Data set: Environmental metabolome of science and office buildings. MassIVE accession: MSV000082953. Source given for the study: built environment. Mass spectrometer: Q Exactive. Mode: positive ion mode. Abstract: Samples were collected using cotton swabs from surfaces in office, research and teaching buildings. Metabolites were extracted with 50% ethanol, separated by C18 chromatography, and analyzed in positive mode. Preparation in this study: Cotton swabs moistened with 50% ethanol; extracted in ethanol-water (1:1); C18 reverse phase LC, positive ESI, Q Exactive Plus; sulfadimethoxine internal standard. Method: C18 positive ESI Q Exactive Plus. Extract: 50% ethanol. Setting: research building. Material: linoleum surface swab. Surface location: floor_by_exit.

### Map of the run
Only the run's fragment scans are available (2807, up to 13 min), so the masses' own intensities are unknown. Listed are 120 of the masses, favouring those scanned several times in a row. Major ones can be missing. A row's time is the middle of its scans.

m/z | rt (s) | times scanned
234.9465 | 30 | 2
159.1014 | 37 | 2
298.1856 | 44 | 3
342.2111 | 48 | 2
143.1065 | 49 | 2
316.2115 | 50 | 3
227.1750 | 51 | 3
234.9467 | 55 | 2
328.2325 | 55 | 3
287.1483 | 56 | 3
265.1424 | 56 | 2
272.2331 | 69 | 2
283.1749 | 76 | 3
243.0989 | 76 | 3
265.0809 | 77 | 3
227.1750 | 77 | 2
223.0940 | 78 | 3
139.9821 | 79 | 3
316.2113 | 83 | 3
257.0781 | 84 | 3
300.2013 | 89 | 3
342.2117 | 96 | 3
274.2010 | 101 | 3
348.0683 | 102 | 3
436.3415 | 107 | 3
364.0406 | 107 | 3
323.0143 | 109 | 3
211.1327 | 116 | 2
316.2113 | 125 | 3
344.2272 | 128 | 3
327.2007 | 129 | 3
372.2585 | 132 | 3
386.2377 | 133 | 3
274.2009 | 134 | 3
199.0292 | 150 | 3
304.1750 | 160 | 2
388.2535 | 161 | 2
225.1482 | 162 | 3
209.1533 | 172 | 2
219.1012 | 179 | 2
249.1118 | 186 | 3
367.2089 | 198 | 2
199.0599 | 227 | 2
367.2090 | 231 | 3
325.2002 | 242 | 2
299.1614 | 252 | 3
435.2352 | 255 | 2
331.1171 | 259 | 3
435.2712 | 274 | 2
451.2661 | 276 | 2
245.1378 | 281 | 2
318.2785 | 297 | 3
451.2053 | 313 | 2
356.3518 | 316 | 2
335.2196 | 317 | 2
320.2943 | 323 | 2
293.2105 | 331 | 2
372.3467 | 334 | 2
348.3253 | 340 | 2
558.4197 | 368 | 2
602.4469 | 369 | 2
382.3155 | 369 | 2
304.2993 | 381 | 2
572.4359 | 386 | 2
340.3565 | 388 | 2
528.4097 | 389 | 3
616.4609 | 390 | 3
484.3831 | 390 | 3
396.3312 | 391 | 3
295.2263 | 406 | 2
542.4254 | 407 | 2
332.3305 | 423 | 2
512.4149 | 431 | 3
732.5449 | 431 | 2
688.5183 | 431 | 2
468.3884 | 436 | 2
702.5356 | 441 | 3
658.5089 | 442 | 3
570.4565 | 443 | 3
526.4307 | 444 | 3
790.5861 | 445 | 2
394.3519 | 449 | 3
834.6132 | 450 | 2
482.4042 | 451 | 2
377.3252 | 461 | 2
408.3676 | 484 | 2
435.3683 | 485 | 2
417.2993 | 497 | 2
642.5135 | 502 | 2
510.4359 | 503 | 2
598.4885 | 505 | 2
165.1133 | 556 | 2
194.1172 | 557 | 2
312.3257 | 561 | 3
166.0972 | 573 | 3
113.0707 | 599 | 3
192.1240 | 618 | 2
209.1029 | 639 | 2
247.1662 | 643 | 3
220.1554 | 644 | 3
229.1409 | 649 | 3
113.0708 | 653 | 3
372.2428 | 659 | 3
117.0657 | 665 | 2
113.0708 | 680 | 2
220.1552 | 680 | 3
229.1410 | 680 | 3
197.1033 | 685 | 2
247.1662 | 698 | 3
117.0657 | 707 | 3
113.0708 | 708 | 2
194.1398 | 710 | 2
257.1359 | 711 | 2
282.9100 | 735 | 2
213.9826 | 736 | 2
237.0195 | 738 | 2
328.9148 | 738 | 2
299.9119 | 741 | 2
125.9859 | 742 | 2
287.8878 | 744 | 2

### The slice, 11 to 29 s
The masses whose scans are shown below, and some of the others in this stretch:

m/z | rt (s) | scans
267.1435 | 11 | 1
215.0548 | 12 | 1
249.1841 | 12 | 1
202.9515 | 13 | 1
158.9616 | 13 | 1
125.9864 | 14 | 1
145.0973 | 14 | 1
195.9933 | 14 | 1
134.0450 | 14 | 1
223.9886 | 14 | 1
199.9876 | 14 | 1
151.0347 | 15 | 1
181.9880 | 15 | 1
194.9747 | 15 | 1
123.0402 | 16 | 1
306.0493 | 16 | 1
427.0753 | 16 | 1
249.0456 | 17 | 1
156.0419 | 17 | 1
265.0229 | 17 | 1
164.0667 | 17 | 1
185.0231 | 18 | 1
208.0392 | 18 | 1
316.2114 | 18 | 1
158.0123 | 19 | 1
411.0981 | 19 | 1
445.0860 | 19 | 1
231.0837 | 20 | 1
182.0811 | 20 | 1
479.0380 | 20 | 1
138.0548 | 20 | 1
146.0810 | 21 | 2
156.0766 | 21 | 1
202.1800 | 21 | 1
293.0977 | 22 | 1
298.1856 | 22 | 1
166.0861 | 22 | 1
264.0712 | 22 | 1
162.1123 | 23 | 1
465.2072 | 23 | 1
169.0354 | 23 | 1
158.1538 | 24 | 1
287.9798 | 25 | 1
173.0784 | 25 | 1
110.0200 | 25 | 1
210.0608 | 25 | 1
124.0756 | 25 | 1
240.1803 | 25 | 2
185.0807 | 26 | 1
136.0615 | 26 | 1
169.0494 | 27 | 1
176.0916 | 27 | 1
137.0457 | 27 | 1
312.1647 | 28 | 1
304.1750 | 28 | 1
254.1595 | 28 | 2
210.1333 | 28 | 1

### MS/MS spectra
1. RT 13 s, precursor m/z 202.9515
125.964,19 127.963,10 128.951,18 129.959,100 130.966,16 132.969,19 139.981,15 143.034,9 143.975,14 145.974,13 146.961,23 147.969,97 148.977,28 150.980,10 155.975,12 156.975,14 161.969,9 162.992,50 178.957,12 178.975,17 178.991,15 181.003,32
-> Reads as inorganic or metal-containing ion.

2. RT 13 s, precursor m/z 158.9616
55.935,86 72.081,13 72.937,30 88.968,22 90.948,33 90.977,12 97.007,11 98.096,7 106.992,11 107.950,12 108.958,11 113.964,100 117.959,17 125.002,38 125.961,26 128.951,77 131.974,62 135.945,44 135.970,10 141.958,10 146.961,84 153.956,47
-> Reads as salt cluster ion.

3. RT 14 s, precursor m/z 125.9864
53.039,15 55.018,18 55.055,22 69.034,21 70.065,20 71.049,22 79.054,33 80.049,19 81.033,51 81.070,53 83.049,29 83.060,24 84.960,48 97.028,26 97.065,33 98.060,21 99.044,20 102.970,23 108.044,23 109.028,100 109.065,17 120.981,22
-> Reads as inorganic or metal-containing ion. This scan alone may not settle the call.

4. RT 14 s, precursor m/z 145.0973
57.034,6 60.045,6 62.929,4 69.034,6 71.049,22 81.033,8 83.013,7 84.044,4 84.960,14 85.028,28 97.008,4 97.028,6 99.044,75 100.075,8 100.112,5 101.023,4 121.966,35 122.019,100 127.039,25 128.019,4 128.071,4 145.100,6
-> Composition C6H13N2O2+; not identified further. This scan alone may not settle the call.

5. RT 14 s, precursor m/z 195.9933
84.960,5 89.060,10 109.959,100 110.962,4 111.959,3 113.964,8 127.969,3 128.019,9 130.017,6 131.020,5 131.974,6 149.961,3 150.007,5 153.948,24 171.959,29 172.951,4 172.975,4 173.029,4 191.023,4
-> Probably not a sample metabolite as such: iron adduct ion, FeC6H8N2O2+. This scan alone may not settle the call.

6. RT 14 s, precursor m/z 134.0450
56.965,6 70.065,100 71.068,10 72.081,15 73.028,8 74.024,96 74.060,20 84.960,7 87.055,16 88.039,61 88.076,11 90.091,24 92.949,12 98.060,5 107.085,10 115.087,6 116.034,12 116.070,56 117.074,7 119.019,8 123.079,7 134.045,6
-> Composition C4H8NO4+; not identified further.

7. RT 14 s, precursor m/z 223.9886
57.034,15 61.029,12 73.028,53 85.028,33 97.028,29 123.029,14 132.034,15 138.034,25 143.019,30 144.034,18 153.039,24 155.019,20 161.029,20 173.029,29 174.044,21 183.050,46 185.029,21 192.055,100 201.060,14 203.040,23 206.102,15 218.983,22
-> Reads as inorganic or metal-containing ion. This scan alone may not settle the call.

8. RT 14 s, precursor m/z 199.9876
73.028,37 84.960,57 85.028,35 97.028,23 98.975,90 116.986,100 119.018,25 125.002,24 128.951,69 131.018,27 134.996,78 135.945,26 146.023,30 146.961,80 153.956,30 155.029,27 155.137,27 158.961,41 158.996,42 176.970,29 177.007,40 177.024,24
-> Probably not a sample metabolite as such: iron adduct ion, FeC5H8N2O3+. This scan alone may not settle the call.

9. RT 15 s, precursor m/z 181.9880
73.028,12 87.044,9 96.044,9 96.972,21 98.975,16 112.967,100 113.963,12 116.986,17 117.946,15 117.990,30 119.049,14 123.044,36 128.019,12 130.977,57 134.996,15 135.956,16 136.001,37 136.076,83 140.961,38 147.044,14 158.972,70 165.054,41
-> Reads as inorganic or metal-containing ion. This scan alone may not settle the call.

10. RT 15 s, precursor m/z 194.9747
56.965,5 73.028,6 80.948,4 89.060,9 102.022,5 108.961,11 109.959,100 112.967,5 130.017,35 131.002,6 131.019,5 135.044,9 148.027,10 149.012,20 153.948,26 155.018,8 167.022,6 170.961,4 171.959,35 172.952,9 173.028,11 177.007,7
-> Reads as inorganic or metal-containing ion. This scan alone may not settle the call.

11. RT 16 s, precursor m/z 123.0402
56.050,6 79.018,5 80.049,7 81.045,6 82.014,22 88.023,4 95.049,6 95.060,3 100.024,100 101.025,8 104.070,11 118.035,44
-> Probably not a sample metabolite as such: magnesium adduct ion, MgC4H7N2O+.

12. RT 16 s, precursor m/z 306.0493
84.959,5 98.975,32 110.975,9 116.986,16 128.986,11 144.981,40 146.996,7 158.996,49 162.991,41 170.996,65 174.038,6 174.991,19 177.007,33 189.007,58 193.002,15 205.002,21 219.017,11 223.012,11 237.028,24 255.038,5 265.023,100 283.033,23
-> Reads as metal adduct ion.

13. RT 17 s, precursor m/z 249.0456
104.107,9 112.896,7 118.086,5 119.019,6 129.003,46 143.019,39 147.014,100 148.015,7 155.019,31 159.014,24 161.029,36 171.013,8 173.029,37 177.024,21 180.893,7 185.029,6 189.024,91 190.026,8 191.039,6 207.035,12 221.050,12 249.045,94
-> Neutral losses: CO to 221.050, C2H2O to 207.035, C2H4O2 to 189.024. No confident formula. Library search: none.

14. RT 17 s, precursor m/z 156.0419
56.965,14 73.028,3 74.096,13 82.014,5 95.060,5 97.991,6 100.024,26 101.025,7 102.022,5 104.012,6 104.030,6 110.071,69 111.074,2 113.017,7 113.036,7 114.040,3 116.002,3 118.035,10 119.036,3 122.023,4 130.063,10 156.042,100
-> No confident formula. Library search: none.

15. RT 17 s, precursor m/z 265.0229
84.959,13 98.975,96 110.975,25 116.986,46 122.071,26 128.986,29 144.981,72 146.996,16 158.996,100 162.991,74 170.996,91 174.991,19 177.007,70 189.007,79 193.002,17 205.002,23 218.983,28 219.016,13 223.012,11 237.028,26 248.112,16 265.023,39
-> Probably not a sample metabolite as such: calcium adduct ion, CaC7H13O8+.

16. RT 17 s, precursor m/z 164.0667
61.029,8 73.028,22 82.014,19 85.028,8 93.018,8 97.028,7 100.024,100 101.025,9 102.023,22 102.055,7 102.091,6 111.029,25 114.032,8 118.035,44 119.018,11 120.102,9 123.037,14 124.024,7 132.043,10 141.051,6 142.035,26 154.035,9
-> Small ions: 102.055 C4H8NO2+, 97.028 C5H5O2+, 85.028 C4H5O2+, 73.028 C3H5O2+, 61.029 C2H5O2+. No confident formula. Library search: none.

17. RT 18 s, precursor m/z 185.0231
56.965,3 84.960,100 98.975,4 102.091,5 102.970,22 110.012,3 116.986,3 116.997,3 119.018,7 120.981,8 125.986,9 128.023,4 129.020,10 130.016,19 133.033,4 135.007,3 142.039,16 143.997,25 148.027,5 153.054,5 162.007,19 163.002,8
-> Probably not a sample metabolite as such: calcium adduct ion, CaC5H9N2O3+.

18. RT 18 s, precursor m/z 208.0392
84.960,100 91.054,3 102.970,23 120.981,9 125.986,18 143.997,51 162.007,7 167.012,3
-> Probably not a sample metabolite as such: calcium adduct ion, CaC7H10N3O2+.

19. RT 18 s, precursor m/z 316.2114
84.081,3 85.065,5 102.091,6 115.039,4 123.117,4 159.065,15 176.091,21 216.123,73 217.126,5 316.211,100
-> Tentatively COC(=O)CCC(=O)OCCN1C(C)(C)CC(O)CC1(C)C (C16H29NO5, [M+H]+).
Candidates for C16H29NO5 [M+H]+, with the chance of each: COC(=O)CCC(=O)OCCN1C(C)(C)CC(O)CC1(C)C 0.66 | C=C(CC(=O)OC)OOCCN1C(C)(C)CC(O)CC1(C)C 0.06 | COC(=O)CCC(=O)OCCN1C(C)(C)CCC(O)C1(C)C 0.03 | none of these 0.25
Peaks: 84.081: C5H10N+ | 85.065: C5H9O+ | 102.091: C5H12NO+ | 115.039: C5H7O3+ | 123.117: C9H15+ (loss of C7H15NO5) | 159.065: C7H11O4+ (loss of C9H19NO) | 176.091: C7H14NO4+ (loss of C9H16O) | 216.123: C10H18NO4+ (loss of C6H12O) | 316.211: C16H30NO5+ precursor

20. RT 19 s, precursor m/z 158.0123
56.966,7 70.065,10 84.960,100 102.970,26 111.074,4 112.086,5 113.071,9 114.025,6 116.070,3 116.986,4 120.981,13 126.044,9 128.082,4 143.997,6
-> Probably not a sample metabolite as such: calcium adduct ion, CaC4H8NO3+.

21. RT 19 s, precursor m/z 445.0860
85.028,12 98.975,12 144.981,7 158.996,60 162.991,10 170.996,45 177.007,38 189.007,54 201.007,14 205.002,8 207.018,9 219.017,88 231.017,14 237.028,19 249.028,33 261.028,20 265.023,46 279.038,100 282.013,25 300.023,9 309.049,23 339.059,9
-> Neutral losses: C6H12O6 to 265.023. Small ions: 85.028 C4H5O2+. No confident formula. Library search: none.

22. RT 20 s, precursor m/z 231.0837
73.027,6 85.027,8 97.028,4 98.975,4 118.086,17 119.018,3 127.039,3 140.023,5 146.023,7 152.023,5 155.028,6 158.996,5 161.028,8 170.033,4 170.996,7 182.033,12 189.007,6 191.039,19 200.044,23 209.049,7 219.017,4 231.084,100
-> C8H16NaO6+; most likely C8H16O6 as [M+Na]+. No structure assigned.

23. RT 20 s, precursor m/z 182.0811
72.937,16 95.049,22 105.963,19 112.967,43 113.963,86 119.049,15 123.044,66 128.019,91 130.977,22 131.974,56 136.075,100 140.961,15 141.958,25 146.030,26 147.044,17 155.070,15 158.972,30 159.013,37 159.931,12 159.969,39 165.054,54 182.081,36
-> Likely Tyrosine, NC(Cc1ccc(O)cc1)C(=O)O (C9H11NO3, [M+H]+). Much of the strong signal is not assigned to this ion.

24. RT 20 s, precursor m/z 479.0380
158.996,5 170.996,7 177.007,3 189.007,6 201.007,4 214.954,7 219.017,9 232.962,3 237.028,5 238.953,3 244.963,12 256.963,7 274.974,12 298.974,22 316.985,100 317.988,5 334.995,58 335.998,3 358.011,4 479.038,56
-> Neutral losses: C6H10O5 to 316.985, C6H12O6 to 298.974. No confident formula. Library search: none.

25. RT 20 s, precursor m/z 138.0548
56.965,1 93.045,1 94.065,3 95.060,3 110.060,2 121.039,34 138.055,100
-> Best ion formula, uncertain: C7H8NO2+.

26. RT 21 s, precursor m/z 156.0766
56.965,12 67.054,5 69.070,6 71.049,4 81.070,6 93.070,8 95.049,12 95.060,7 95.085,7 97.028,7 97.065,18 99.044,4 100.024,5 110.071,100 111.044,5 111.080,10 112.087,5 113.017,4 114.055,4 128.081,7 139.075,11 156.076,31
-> Likely histidine, NC(Cc1c[nH]cn1)C(=O)O (C6H9N3O2, [M+H]+).
Candidates for C6H9N3O2 [M+H]+, with the chance of each: histidine, NC(Cc1c[nH]cn1)C(=O)O 0.75 | 2-(2-amino-1H-imidazol-5-yl)propanoic acid, CC(C(=O)O)c1cnc(N)[nH]1 0.04 | none of these 0.21
Peaks: 67.054: C5H7+ (loss of CH3N3O2) | 69.070: C5H9+ (loss of CHN3O2) | 71.049: C4H7O+ (loss of C2H3N3O) | 95.060: C5H7N2+ (loss of CH3NO2) | 97.028: C5H5O2+ (loss of CH5N3) | 99.044: C5H7O2+ (loss of CH3N3) | 110.071: C5H8N3+ histidine immonium | 112.087: C5H10N3+ (loss of CO2) | 114.055: C5H8NO2+ (loss of CH2N2) | 128.081: C5H10N3O+ (loss of CO) | 156.076: C6H10N3O2+ precursor

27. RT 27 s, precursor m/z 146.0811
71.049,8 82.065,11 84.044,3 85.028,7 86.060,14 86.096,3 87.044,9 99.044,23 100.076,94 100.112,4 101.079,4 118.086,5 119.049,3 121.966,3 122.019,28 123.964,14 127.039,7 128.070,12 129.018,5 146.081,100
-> Composition C6H12NO3+; not identified further.
Peaks: 71.049: C4H7O+ (loss of C2H5NO2) | 82.065: C5H8N+ (loss of CH2O2 + H2O) | 85.028: C4H5O2+ (loss of C2H7NO) | 86.060: C4H8NO+ (loss of C2H4O2) | 87.044: C4H7O2+ (loss of C2H5NO) | 99.044: C5H7O2+ (loss of CH5NO) | 100.076: C5H10NO+ (loss of CH2O2) | 118.086: C5H12NO2+ (loss of CO) | 128.070: C6H10NO2+ (loss of H2O) | 146.081: C6H12NO3+ precursor

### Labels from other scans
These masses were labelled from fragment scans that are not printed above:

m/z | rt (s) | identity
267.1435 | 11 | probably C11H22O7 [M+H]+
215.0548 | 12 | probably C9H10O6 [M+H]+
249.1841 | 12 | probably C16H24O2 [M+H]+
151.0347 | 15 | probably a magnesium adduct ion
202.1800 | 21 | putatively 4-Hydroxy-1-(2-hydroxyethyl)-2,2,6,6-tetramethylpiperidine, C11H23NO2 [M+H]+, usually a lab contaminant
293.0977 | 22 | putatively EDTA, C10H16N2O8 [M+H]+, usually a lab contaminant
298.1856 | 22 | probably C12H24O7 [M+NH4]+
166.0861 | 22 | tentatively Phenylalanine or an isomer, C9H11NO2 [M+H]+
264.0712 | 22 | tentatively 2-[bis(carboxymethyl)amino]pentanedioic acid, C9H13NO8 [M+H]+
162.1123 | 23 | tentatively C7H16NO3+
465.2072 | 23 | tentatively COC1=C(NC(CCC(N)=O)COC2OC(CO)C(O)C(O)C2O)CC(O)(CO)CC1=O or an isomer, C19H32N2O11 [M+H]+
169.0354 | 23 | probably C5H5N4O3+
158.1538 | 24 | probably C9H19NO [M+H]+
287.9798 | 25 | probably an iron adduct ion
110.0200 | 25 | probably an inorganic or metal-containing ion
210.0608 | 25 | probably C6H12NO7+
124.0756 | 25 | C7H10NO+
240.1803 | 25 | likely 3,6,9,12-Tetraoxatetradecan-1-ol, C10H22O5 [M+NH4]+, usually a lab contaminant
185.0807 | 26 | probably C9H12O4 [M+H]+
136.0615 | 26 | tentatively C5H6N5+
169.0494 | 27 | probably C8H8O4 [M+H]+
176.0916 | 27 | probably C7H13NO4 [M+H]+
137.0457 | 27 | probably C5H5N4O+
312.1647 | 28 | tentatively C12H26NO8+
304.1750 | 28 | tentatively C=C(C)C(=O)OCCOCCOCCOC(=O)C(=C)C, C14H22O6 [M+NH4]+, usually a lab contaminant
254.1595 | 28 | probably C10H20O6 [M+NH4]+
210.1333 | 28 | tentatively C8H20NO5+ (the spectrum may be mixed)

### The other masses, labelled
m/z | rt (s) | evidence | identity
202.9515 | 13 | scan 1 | probably an inorganic or metal-containing ion
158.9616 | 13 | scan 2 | probably a salt cluster ion
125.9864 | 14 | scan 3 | probably an inorganic or metal-containing ion
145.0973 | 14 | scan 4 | probably C6H13N2O2+
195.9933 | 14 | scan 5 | probably an iron adduct ion
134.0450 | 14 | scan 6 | probably C4H8NO4+
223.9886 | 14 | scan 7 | probably an inorganic or metal-containing ion
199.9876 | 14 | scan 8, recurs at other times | probably an iron adduct ion (perhaps background, or a peak's tail)
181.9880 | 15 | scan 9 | probably an inorganic or metal-containing ion
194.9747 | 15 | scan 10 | probably an inorganic or metal-containing ion
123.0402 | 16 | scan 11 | probably a magnesium adduct ion
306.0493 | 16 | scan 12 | probably a metal adduct ion
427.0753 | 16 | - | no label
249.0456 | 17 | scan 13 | no label
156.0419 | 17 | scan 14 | no label
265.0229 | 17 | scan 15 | probably a calcium adduct ion
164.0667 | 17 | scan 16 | no label
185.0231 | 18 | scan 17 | probably a calcium adduct ion
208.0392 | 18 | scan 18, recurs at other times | probably a calcium adduct ion (perhaps background, or a peak's tail)
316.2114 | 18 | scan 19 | tentatively COC(=O)CCC(=O)OCCN1C(C)(C)CC(O)CC1(C)C, C16H29NO5 [M+H]+, usually a lab contaminant
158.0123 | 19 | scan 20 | probably a calcium adduct ion
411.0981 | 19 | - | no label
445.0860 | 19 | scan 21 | no label
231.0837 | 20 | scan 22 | probably C8H16O6 [M+Na]+
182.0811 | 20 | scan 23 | likely Tyrosine, C9H11NO3 [M+H]+ (the spectrum may be mixed)
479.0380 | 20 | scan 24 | no label
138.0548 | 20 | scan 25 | tentatively C7H8NO2+
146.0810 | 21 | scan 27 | C6H12NO3+
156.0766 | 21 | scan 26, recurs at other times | likely histidine, C6H9N3O2 [M+H]+ (perhaps background, or a peak's tail)
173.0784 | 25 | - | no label